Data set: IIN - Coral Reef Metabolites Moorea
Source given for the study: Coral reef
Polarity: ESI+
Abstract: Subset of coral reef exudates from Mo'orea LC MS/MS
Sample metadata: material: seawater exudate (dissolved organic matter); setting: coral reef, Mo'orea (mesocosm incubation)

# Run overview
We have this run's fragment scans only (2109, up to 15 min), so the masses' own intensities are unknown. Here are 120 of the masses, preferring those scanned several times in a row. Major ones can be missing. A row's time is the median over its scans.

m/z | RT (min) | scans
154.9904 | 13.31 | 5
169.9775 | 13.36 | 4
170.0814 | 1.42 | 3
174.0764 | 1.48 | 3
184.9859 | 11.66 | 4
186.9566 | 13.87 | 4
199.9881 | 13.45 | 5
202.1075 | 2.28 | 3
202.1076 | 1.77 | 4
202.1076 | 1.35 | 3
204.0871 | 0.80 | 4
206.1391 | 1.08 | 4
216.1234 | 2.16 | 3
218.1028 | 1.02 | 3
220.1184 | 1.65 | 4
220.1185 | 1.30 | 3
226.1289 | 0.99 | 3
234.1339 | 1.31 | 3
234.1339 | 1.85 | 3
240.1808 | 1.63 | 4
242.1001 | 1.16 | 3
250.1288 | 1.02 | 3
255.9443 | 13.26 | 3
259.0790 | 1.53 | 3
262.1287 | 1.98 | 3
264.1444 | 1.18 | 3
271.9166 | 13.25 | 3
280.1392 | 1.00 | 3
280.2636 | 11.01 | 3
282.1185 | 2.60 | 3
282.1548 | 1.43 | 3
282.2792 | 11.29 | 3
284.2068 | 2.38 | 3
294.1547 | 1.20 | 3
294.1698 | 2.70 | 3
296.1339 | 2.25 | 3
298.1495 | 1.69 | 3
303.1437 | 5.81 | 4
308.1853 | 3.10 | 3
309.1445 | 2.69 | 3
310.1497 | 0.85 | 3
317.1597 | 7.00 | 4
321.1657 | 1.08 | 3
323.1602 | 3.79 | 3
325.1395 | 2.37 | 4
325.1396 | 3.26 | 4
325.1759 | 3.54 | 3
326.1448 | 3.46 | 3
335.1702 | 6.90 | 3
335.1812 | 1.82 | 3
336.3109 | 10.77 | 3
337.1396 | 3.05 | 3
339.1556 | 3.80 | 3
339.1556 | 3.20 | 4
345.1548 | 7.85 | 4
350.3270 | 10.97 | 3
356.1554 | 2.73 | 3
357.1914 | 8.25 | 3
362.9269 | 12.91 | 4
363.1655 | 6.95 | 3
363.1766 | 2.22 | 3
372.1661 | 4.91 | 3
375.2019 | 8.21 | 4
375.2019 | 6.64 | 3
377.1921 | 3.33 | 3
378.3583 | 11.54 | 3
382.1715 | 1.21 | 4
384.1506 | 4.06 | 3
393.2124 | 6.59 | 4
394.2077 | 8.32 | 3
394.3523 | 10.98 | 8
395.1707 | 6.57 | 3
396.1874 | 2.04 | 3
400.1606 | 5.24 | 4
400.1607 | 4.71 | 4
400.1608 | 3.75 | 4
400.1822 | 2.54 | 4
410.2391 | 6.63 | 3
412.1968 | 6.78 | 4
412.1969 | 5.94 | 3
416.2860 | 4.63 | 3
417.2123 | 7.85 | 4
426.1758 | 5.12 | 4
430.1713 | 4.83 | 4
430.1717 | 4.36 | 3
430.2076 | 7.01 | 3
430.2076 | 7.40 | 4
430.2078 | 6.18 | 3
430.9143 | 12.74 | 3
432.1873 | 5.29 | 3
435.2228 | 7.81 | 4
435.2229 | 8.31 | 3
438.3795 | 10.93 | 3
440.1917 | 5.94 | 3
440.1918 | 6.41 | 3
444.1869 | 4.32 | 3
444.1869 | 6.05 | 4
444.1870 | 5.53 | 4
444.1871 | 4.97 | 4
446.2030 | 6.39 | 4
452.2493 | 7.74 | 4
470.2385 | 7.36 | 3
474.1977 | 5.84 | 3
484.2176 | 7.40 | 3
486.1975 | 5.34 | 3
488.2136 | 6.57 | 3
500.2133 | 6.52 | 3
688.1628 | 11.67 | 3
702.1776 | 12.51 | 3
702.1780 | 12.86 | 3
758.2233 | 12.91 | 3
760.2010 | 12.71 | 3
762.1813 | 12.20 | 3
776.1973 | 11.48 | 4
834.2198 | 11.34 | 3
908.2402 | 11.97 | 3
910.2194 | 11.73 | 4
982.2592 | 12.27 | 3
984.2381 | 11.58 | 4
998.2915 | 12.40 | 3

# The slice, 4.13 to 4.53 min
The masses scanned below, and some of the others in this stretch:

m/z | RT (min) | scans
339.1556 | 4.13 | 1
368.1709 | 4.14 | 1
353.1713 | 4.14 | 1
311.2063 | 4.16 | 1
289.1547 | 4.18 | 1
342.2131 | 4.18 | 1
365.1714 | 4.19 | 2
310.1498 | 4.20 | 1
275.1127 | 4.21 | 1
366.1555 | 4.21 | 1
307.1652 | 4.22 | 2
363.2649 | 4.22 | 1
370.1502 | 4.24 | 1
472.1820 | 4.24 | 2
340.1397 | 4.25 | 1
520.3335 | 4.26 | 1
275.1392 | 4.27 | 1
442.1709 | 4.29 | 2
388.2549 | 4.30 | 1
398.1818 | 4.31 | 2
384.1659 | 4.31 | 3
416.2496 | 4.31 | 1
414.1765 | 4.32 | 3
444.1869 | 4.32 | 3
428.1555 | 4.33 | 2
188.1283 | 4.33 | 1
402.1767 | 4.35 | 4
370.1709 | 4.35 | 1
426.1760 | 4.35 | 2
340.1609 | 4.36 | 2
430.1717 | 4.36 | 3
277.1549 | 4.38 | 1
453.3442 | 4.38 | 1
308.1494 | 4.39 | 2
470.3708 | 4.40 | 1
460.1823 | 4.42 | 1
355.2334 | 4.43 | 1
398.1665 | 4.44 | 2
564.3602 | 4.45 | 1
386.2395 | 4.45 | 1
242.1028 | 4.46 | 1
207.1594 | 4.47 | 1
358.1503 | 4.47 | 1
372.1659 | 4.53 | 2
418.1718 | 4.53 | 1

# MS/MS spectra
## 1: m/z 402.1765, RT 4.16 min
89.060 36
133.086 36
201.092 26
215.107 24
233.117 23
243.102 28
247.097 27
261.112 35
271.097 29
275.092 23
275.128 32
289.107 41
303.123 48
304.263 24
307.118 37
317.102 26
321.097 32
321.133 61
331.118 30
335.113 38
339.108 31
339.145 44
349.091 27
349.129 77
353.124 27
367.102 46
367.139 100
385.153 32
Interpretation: C18H28NO9+; most likely C18H24O9 as [M+NH4]+. No structure assigned. Estimated probability 0.97.
Assigned peaks: 367.139: C18H23O8+ loss of H2O + NH3; 353.124: C17H21O8+; 349.129: C18H21O7+ loss of 2 H2O + NH3; 339.145: C17H23O7+ loss of CH5NO2; 339.108: C16H19O8+; 335.113: C17H19O7+; 331.118: C18H19O6+; 321.133: C17H21O6+; 321.097: C16H17O7+; 317.102: C17H17O6+; 307.118: C16H19O6+; 303.123: C17H19O5+; 289.107: C16H17O5+; 275.128: C16H19O4+; 275.092: C15H15O5+; 271.097: C16H15O4+; 261.112: C15H17O4+; 243.102: C15H15O3+; 233.117: C14H17O3+ loss of C4H11NO6; 215.107: C14H15O2+; 201.092: C13H13O2+; 133.086: C6H13O3+; 89.060: C4H9O2+

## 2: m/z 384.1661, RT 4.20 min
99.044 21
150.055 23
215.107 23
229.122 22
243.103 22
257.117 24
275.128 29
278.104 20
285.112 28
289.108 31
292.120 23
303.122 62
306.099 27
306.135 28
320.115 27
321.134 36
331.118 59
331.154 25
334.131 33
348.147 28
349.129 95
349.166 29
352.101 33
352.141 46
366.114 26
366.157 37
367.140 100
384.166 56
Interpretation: Ion formula C18H26NO8+; adduct and structure open. Estimated probability 1.00.
Assigned peaks: 384.166: C18H26NO8+ (precursor); 367.140: C18H23O8+ loss of NH3; 349.129: C18H21O7+ loss of H2O + NH3; 331.118: C18H19O6+ loss of 2 H2O + NH3; 321.134: C17H21O6+ loss of CH5NO2; 306.135: C16H20NO5+ loss of C2H6O3; 303.122: C17H19O5+; 289.108: C16H17O5+; 285.112: C17H17O4+; 275.128: C16H19O4+ loss of C2H7NO4; 257.117: C16H17O3+; 243.103: C15H15O3+; 229.122: C15H17O2+ loss of C3H9NO6; 215.107: C14H15O2+ loss of C4H11NO6; 150.055: C8H8NO2+; 99.044: C5H7O2+

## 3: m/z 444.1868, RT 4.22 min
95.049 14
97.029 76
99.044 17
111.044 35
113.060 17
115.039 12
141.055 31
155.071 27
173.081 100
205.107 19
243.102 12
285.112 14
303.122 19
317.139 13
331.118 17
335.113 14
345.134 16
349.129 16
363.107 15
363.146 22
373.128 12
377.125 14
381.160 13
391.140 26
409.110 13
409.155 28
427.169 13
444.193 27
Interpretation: C20H30NO10+; most likely C20H26O10 as [M+NH4]+. No structure assigned. Estimated probability 0.95.
Assigned peaks: 391.140: C20H23O8+ loss of 2 H2O + NH3; 373.128: C20H21O7+; 363.146: C19H23O7+; 363.107: C18H19O8+; 349.129: C18H21O7+; 345.134: C19H21O6+; 335.113: C17H19O7+; 331.118: C18H19O6+; 317.139: C18H21O5+; 303.122: C17H19O5+; 285.112: C17H17O4+; 243.102: C15H15O3+; 205.107: C9H17O5+; 173.081: C8H13O4+; 155.071: C8H11O3+; 141.055: C7H9O3+; 115.039: C5H7O3+; 113.060: C6H9O2+; 111.044: C6H7O2+; 99.044: C5H7O2+; 97.029: C5H5O2+; 95.049: C6H7O+

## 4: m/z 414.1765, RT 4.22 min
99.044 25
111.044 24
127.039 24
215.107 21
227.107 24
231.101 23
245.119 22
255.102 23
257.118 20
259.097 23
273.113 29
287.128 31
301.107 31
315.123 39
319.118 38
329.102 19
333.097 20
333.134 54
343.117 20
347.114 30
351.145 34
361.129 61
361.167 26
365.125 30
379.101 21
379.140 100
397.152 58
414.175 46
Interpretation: C19H28NO9+; most likely C19H24O9 as [M+NH4]+. No structure assigned. Estimated probability 0.95.
Assigned peaks: 414.175: C19H28NO9+ (precursor); 379.140: C19H23O8+ loss of H2O + NH3; 365.125: C18H21O8+; 361.129: C19H21O7+ loss of 2 H2O + NH3; 351.145: C18H23O7+ loss of CH5NO2; 347.114: C18H19O7+; 343.117: C19H19O6+; 333.134: C18H21O6+; 333.097: C17H17O7+; 329.102: C18H17O6+; 319.118: C17H19O6+; 315.123: C18H19O5+; 301.107: C17H17O5+; 287.128: C17H19O4+; 273.113: C16H17O4+; 257.118: C16H17O3+; 255.102: C16H15O3+; 231.101: C14H15O3+ loss of C5H13NO6; 227.107: C15H15O2+; 215.107: C14H15O2+ loss of C5H13NO7; 127.039: C6H7O3+; 111.044: C6H7O2+; 99.044: C5H7O2+

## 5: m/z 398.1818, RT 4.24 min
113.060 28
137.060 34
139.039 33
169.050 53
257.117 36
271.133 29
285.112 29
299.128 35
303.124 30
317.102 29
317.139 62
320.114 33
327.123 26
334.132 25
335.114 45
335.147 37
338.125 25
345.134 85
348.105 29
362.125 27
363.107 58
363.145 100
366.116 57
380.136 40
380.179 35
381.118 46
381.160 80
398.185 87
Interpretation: Precursor loses H2O + NH3 to 363.145. Fragments with one fitting formula: 139.039 C7H7O3+, 137.060 C8H9O2+, 113.060 C6H9O2+. No confident formula. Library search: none.

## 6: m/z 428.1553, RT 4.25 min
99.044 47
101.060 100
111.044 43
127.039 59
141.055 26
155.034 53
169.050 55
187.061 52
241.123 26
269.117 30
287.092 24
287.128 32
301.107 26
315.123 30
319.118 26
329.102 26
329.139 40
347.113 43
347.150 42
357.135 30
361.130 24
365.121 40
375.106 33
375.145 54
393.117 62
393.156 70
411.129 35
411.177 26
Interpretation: C19H26NO10+; most likely C19H22O10 as [M+NH4]+. No structure assigned. Estimated probability 0.92.
Assigned peaks: 411.129: C19H23O10+ loss of NH3; 393.117: C19H21O9+ loss of H2O + NH3; 375.106: C19H19O8+ loss of 2 H2O + NH3; 347.113: C18H19O7+; 329.102: C18H17O6+; 319.118: C17H19O6+ loss of C2H7NO4; 315.123: C18H19O5+; 301.107: C17H17O5+; 287.128: C17H19O4+ loss of C2H7NO6; 287.092: C16H15O5+; 269.117: C17H17O3+; 241.123: C16H17O2+ loss of C3H9NO8; 187.061: C8H11O5+; 169.050: C8H9O4+; 155.034: C7H7O4+; 141.055: C7H9O3+; 127.039: C6H7O3+; 111.044: C6H7O2+; 101.060: C5H9O2+; 99.044: C5H7O2+

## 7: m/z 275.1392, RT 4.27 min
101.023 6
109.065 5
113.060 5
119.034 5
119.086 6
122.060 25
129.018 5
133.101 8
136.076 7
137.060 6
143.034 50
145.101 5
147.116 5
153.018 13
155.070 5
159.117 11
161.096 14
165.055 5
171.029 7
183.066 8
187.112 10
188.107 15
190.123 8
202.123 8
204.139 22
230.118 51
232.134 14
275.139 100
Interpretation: Ion formula C15H19N2O3+; adduct and structure open. Estimated probability 1.00.
Assigned peaks: 275.139: C15H19N2O3+ (precursor); 232.134: C14H18NO2+ loss of HNCO; 230.118: C14H16NO2+ loss of CH3NO; 204.139: C13H18NO+ loss of C2HNO2; 202.123: C13H16NO+ loss of C2H3NO2; 190.123: C12H16NO+ loss of C3H3NO2; 188.107: C12H14NO+ loss of C3H5NO2; 187.112: C13H15O+ loss of C2H4N2O2; 165.055: C9H9O3+ loss of C6H10N2; 161.096: C11H13O+ loss of C4H6N2O2; 159.117: C12H15+ loss of C3H4N2O3; 155.070: C8H11O3+ loss of C7H8N2; 147.116: C11H15+ loss of C4H4N2O3; 145.101: C11H13+ loss of C4H6N2O3; 137.060: C8H9O2+ loss of C7H10N2O; 136.076: C8H10NO+ loss of C7H9NO2; 133.101: C10H13+ loss of C5H6N2O3; 122.060: C7H8NO+ loss of C8H11NO2; 119.086: C9H11+ loss of C6H8N2O3; 113.060: C6H9O2+ loss of C9H10N2O; 109.065: C7H9O+ loss of C8H10N2O2; 101.023: C4H5O3+ loss of C11H14N2

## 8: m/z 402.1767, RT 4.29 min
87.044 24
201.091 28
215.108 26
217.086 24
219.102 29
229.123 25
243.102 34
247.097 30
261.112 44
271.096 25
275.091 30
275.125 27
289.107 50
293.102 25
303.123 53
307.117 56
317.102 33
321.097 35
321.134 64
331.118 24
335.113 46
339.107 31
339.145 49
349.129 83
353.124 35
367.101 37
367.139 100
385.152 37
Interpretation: C18H28NO9+; most likely C18H24O9 as [M+NH4]+. No structure assigned. Estimated probability 0.98.
Assigned peaks: 367.139: C18H23O8+ loss of H2O + NH3; 353.124: C17H21O8+; 349.129: C18H21O7+ loss of 2 H2O + NH3; 339.145: C17H23O7+ loss of CH5NO2; 339.107: C16H19O8+; 335.113: C17H19O7+; 331.118: C18H19O6+; 321.134: C17H21O6+; 321.097: C16H17O7+; 317.102: C17H17O6+; 307.117: C16H19O6+; 303.123: C17H19O5+; 293.102: C15H17O6+; 289.107: C16H17O5+; 275.091: C15H15O5+; 271.096: C16H15O4+; 261.112: C15H17O4+; 243.102: C15H15O3+; 229.123: C15H17O2+; 219.102: C13H15O3+ loss of C5H13NO6; 217.086: C13H13O3+; 215.108: C14H15O2+; 201.091: C13H13O2+; 87.044: C4H7O2+

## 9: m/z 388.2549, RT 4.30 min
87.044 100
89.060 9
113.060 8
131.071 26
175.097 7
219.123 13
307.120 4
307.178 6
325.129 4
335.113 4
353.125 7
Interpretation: Tentatively Octaethylene glycol, OCCOCCOCCOCCOCCOCCOCCOCCO (C16H34O9, [M+NH4]+). Estimated probability 0.56.
Assigned peaks: 175.097: C8H15O4+; 131.071: C6H11O3+; 113.060: C6H9O2+; 89.060: C4H9O2+; 87.044: C4H7O2+
Possible structures for C16H34O9 [M+NH4]+ (probability): Octaethylene glycol, OCCOCCOCCOCCOCCOCCOCCOCCO (56%); other (44%)

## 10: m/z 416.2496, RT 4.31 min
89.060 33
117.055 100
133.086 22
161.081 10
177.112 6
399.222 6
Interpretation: [M+NH4]+ of C17H34O10; a weak lead is COC(=O)COCCOCCOCCOCCOCCOCCOCCO or something close to it. Estimated probability 0.52. Class: Carboxylic acids and derivatives.
Assigned peaks: 399.222: C17H35O10+ loss of NH3; 177.112: C8H17O4+; 161.081: C7H13O4+; 133.086: C6H13O3+; 117.055: C5H9O3+; 89.060: C4H9O2+
Possible structures for C17H34O10 [M+NH4]+ (probability): COC(=O)COCCOCCOCCOCCOCCOCCOCCO (38%); other (62%)

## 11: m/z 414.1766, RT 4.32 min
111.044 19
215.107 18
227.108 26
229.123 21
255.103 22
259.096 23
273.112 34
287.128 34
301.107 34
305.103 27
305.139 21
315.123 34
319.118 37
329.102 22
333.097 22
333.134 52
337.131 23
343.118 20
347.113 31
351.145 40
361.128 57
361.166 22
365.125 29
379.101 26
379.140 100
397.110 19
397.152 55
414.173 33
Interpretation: C19H28NO9+; most likely C19H24O9 as [M+NH4]+. No structure assigned. Estimated probability 0.95.
Assigned peaks: 414.173: C19H28NO9+ (precursor); 379.140: C19H23O8+ loss of H2O + NH3; 365.125: C18H21O8+; 361.128: C19H21O7+ loss of 2 H2O + NH3; 351.145: C18H23O7+ loss of CH5NO2; 347.113: C18H19O7+; 343.118: C19H19O6+; 333.134: C18H21O6+; 333.097: C17H17O7+; 329.102: C18H17O6+; 319.118: C17H19O6+; 315.123: C18H19O5+; 305.139: C17H21O5+ loss of C2H7NO4; 305.103: C16H17O6+; 301.107: C17H17O5+; 287.128: C17H19O4+; 273.112: C16H17O4+; 229.123: C15H17O2+ loss of C4H11NO7; 227.108: C15H15O2+; 215.107: C14H15O2+ loss of C5H13NO7; 111.044: C6H7O2+

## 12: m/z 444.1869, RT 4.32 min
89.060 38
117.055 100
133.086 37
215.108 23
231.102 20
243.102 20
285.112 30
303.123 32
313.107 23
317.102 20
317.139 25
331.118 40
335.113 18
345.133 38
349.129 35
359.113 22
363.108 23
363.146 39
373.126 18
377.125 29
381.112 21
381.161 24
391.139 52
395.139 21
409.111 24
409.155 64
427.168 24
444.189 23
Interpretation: C20H30NO10+; most likely C20H26O10 as [M+NH4]+. No structure assigned. Estimated probability 0.93.
Assigned peaks: 444.189: C20H30NO10+ (precursor); 391.139: C20H23O8+ loss of 2 H2O + NH3; 377.125: C19H21O8+; 363.108: C18H19O8+; 359.113: C19H19O7+; 349.129: C18H21O7+; 345.133: C19H21O6+; 335.113: C17H19O7+; 331.118: C18H19O6+; 317.139: C18H21O5+; 317.102: C17H17O6+; 313.107: C18H17O5+; 303.123: C17H19O5+; 285.112: C17H17O4+; 243.102: C15H15O3+; 231.102: C14H15O3+; 215.108: C14H15O2+; 133.086: C6H13O3+; 117.055: C5H9O3+; 89.060: C4H9O2+

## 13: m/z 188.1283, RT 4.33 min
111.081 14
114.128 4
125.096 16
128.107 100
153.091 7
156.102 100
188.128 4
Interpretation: Ion formula C9H18NO3+; adduct and structure open. Estimated probability 1.00.
Assigned peaks: 188.128: C9H18NO3+ (precursor); 156.102: C8H14NO2+ loss of CH4O; 153.091: C9H13O2+ loss of H2O + NH3; 128.107: C7H14NO+ loss of C2H4O2; 125.096: C8H13O+ loss of CH5NO2; 114.128: C7H16N+ loss of C2H2O3; 111.081: C7H11O+ loss of C2H7NO2

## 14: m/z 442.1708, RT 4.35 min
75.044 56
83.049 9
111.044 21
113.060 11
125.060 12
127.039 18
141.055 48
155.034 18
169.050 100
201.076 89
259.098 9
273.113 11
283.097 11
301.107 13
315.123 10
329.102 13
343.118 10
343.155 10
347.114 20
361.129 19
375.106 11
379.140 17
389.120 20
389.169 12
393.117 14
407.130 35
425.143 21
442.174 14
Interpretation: Ion formula probably C20H28NO10+. Estimated probability 0.64.
Assigned peaks: 442.174: C20H28NO10+ (precursor); 425.143: C20H25O10+ loss of NH3; 393.117: C19H21O9+; 389.169: C17H27NO9+•; 379.140: C19H23O8+ loss of CH5NO2; 361.129: C19H21O7+; 347.114: C18H19O7+; 343.118: C19H19O6+; 329.102: C18H17O6+; 315.123: C18H19O5+; 301.107: C17H17O5+; 283.097: C17H15O4+; 273.113: C16H17O4+ loss of C4H11NO6; 259.098: C15H15O4+ loss of C5H13NO6; 201.076: C9H13O5+; 169.050: C8H9O4+; 155.034: C7H7O4+; 141.055: C7H9O3+; 127.039: C6H7O3+; 125.060: C7H9O2+; 113.060: C6H9O2+; 111.044: C6H7O2+; 83.049: C5H7O+; 75.044: C3H7O2+

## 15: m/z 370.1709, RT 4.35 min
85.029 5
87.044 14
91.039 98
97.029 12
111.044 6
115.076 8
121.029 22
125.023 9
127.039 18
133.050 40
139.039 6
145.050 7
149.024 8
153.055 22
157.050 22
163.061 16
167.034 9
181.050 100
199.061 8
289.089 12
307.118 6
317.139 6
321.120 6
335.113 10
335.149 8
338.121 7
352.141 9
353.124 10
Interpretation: Ion formula probably C14H28NO10+. This spectrum alone may not be enough to confirm it. Estimated probability 0.53.
Assigned peaks: 199.061: C9H11O5+; 181.050: C9H9O4+; 167.034: C8H7O4+; 163.061: C6H11O5+; 157.050: C7H9O4+; 153.055: C8H9O3+; 149.024: C8H5O3+; 145.050: C6H9O4+; 139.039: C7H7O3+; 133.050: C5H9O4+; 127.039: C6H7O3+; 125.023: C6H5O3+; 121.029: C7H5O2+; 115.076: C6H11O2+; 111.044: C6H7O2+; 97.029: C5H5O2+; 91.039: C3H7O3+; 87.044: C4H7O2+; 85.029: C4H5O2+

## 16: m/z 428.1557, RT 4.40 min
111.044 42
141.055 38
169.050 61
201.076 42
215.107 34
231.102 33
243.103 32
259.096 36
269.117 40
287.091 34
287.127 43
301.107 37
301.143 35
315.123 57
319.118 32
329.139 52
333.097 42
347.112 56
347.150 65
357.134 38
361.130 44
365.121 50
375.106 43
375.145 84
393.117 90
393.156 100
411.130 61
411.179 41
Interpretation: C19H26NO10+; most likely C19H22O10 as [M+NH4]+. No structure assigned. Estimated probability 0.93.
Assigned peaks: 411.130: C19H23O10+ loss of NH3; 393.117: C19H21O9+ loss of H2O + NH3; 347.112: C18H19O7+; 333.097: C17H17O7+; 319.118: C17H19O6+ loss of C2H7NO4; 315.123: C18H19O5+; 301.143: C18H21O4+ loss of CH5NO6; 301.107: C17H17O5+; 287.127: C17H19O4+ loss of C2H7NO6; 287.091: C16H15O5+; 269.117: C17H17O3+; 259.096: C15H15O4+ loss of C4H11NO6; 243.103: C15H15O3+ loss of C4H11NO7; 231.102: C14H15O3+ loss of C5H11NO7; 215.107: C14H15O2+; 201.076: C9H13O5+; 169.050: C8H9O4+; 141.055: C7H9O3+; 111.044: C6H7O2+

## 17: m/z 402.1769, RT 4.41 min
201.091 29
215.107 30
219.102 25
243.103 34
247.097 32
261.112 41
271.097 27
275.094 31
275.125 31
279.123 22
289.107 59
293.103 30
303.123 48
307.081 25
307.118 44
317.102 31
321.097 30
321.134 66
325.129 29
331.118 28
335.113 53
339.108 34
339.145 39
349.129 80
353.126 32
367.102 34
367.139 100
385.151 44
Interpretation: C18H28NO9+; most likely C18H24O9 as [M+NH4]+. No structure assigned. Estimated probability 0.99.
Assigned peaks: 367.139: C18H23O8+ loss of H2O + NH3; 349.129: C18H21O7+ loss of 2 H2O + NH3; 339.145: C17H23O7+ loss of CH5NO2; 339.108: C16H19O8+; 335.113: C17H19O7+; 331.118: C18H19O6+; 325.129: C16H21O7+ loss of C2H7NO2; 321.134: C17H21O6+; 321.097: C16H17O7+; 317.102: C17H17O6+; 307.118: C16H19O6+; 307.081: C15H15O7+; 303.123: C17H19O5+; 293.103: C15H17O6+; 289.107: C16H17O5+; 279.123: C15H19O5+ loss of C3H9NO4; 271.097: C16H15O4+; 261.112: C15H17O4+; 219.102: C13H15O3+ loss of C5H13NO6; 215.107: C14H15O2+; 201.091: C13H13O2+

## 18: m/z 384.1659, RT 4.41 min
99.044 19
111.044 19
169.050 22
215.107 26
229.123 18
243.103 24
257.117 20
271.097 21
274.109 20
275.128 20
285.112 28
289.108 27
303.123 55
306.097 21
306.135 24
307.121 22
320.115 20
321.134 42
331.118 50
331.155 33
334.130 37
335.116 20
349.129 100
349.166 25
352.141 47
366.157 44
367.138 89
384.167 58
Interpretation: Ion formula C18H26NO8+; adduct and structure open. Estimated probability 1.00.
Assigned peaks: 384.167: C18H26NO8+ (precursor); 367.138: C18H23O8+ loss of NH3; 352.141: C17H22NO7+ loss of CH4O; 349.129: C18H21O7+ loss of H2O + NH3; 334.130: C17H20NO6+; 331.118: C18H19O6+ loss of 2 H2O + NH3; 321.134: C17H21O6+ loss of CH5NO2; 306.135: C16H20NO5+ loss of C2H6O3; 306.097: C15H16NO6+; 303.123: C17H19O5+; 289.108: C16H17O5+; 285.112: C17H17O4+; 275.128: C16H19O4+ loss of C2H7NO4; 271.097: C16H15O4+; 257.117: C16H17O3+; 243.103: C15H15O3+; 229.123: C15H17O2+ loss of C3H9NO6; 215.107: C14H15O2+ loss of C4H11NO6; 169.050: C8H9O4+; 111.044: C6H7O2+; 99.044: C5H7O2+

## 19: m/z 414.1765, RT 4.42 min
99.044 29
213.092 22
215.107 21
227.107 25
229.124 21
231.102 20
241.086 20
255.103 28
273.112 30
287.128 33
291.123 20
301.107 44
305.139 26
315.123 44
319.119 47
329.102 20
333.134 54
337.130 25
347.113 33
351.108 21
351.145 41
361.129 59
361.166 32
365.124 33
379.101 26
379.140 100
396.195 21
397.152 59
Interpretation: C19H28NO9+; most likely C19H24O9 as [M+NH4]+. No structure assigned. Estimated probability 0.96.
Assigned peaks: 379.140: C19H23O8+ loss of H2O + NH3; 365.124: C18H21O8+; 361.129: C19H21O7+ loss of 2 H2O + NH3; 351.145: C18H23O7+ loss of CH5NO2; 351.108: C17H19O8+; 347.113: C18H19O7+; 333.134: C18H21O6+; 329.102: C18H17O6+; 319.119: C17H19O6+; 315.123: C18H19O5+; 305.139: C17H21O5+ loss of C2H7NO4; 301.107: C17H17O5+; 291.123: C16H19O5+ loss of C3H9NO4; 287.128: C17H19O4+; 273.112: C16H17O4+; 255.103: C16H15O3+; 231.102: C14H15O3+ loss of C5H13NO6; 227.107: C15H15O2+; 215.107: C14H15O2+ loss of C5H13NO7; 213.092: C14H13O2+; 99.044: C5H7O2+

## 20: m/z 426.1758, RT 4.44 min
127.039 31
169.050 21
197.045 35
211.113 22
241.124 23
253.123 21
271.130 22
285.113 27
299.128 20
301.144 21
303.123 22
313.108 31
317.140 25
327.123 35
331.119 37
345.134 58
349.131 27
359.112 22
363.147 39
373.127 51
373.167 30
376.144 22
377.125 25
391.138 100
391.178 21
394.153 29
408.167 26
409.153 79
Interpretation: Ion formula C20H28NO9+; adduct and structure open. Estimated probability 1.00.
Assigned peaks: 408.167: C20H26NO8+ loss of H2O; 391.138: C20H23O8+ loss of H2O + NH3; 377.125: C19H21O8+; 373.127: C20H21O7+ loss of 2 H2O + NH3; 359.112: C19H19O7+; 345.134: C19H21O6+; 331.119: C18H19O6+; 327.123: C19H19O5+; 317.140: C18H21O5+ loss of C2H7NO4; 313.108: C18H17O5+; 303.123: C17H19O5+ loss of C3H9NO4; 301.144: C18H21O4+ loss of C2H7NO5; 299.128: C18H19O4+; 285.113: C17H17O4+; 253.123: C17H17O2+; 211.113: C15H15O+; 197.045: C9H9O5+; 169.050: C8H9O4+; 127.039: C6H7O3+

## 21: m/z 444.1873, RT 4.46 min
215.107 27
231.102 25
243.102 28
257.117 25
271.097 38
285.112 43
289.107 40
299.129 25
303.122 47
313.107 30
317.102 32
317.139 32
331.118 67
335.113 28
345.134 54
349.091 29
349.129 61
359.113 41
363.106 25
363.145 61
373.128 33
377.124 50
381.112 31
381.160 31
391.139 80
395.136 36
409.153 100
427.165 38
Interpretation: C20H30NO10+; most likely C20H26O10 as [M+NH4]+. No structure assigned. Estimated probability 0.95.
Assigned peaks: 391.139: C20H23O8+ loss of 2 H2O + NH3; 377.124: C19H21O8+; 373.128: C20H21O7+; 363.145: C19H23O7+; 363.106: C18H19O8+; 359.113: C19H19O7+; 349.129: C18H21O7+; 349.091: C17H17O8+; 345.134: C19H21O6+; 335.113: C17H19O7+; 331.118: C18H19O6+; 317.139: C18H21O5+; 317.102: C17H17O6+; 313.107: C18H17O5+; 303.122: C17H19O5+; 299.129: C18H19O4+; 285.112: C17H17O4+; 243.102: C15H15O3+; 231.102: C14H15O3+; 215.107: C14H15O2+

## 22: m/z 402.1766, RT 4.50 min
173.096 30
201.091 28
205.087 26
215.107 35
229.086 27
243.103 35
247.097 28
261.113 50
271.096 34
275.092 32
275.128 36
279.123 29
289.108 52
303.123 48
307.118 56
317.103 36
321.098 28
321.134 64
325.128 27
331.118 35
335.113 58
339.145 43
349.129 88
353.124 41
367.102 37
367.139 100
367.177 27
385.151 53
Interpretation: C18H28NO9+; most likely C18H24O9 as [M+NH4]+. No structure assigned. Estimated probability 0.99.
Assigned peaks: 385.151: C18H25O9+ loss of NH3; 367.139: C18H23O8+ loss of H2O + NH3; 353.124: C17H21O8+; 349.129: C18H21O7+ loss of 2 H2O + NH3; 339.145: C17H23O7+ loss of CH5NO2; 335.113: C17H19O7+; 331.118: C18H19O6+; 325.128: C16H21O7+ loss of C2H7NO2; 321.134: C17H21O6+; 321.098: C16H17O7+; 317.103: C17H17O6+; 307.118: C16H19O6+; 303.123: C17H19O5+; 289.108: C16H17O5+; 279.123: C15H19O5+ loss of C3H9NO4; 275.128: C16H19O4+; 275.092: C15H15O5+; 271.096: C16H15O4+; 261.113: C15H17O4+; 215.107: C14H15O2+; 205.087: C12H13O3+ loss of C6H15NO6; 201.091: C13H13O2+; 173.096: C12H13O+

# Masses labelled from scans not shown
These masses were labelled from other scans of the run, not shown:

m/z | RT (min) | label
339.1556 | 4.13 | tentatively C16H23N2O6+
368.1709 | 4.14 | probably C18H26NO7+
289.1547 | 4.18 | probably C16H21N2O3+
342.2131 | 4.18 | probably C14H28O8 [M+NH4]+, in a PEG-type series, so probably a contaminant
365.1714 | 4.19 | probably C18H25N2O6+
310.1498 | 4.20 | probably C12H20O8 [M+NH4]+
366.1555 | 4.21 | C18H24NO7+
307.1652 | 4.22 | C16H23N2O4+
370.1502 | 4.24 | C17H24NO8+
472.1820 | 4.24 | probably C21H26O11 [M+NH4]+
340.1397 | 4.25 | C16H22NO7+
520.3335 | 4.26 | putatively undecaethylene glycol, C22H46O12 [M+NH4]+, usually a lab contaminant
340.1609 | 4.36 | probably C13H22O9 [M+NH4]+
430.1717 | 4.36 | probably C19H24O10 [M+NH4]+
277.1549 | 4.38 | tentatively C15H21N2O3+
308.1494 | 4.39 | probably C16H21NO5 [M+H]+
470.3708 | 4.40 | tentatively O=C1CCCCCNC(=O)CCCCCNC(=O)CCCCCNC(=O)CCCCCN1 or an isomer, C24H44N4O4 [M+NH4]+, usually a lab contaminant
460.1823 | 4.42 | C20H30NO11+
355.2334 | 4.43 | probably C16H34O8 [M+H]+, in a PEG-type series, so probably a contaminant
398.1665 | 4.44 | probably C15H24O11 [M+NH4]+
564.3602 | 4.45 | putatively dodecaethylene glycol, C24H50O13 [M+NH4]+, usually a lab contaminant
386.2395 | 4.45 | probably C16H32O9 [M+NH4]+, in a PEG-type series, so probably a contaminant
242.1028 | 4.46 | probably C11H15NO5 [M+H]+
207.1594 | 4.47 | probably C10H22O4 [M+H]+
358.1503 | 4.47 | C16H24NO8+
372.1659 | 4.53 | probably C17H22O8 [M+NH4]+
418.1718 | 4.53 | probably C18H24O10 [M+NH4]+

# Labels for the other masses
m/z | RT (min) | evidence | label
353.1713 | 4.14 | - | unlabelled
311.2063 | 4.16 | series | likely an ethoxylated polymer, one of a series with steps of C2H4O
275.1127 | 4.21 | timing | probably [M+H-H2O]+ of the molecule that gives 310.1498 (C12H20O8)
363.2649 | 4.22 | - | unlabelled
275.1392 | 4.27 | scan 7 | C15H19N2O3+
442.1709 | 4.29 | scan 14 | tentatively C20H28NO10+
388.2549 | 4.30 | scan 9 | tentatively Octaethylene glycol, C16H34O9 [M+NH4]+, usually a lab contaminant
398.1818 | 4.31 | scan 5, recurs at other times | unlabelled (perhaps background, or a peak's tail)
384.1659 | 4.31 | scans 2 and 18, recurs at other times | C18H26NO8+ (perhaps background, or a peak's tail)
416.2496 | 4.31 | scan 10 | tentatively COC(=O)COCCOCCOCCOCCOCCOCCOCCO or an isomer, C17H34O10 [M+NH4]+, usually a lab contaminant
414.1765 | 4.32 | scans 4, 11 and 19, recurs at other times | probably C19H24O9 [M+NH4]+ (perhaps background, or a peak's tail)
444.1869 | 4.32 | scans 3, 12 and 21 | probably C20H26O10 [M+NH4]+
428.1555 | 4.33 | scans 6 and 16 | probably C19H22O10 [M+NH4]+
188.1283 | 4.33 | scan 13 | C9H18NO3+
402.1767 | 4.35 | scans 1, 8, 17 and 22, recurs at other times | probably C18H24O9 [M+NH4]+ (perhaps background, or a peak's tail)
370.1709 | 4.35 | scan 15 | tentatively C14H28NO10+
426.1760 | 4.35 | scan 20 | C20H28NO9+
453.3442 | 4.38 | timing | probably [M+H]+ of the molecule that gives 470.3708 (tentatively O=C1CCCCCNC(=O)CCCCCNC(=O)CCCCCNC(=O)CCCCCN1 or an isomer), usually a lab contaminant

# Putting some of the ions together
- At 4.20 min, 2 masses probably come from one molecule, C12H20O8: 310.1498 [M+NH4]+ and 275.1127 [M+H-H2O]+.
- At 4.40 min, 2 masses probably come from one molecule, tentatively O=C1CCCCCNC(=O)CCCCCNC(=O)CCCCCNC(=O)CCCCCN1 or an isomer (C24H44N4O4), usually a lab contaminant: 470.3708 [M+NH4]+ and 453.3442 [M+H]+.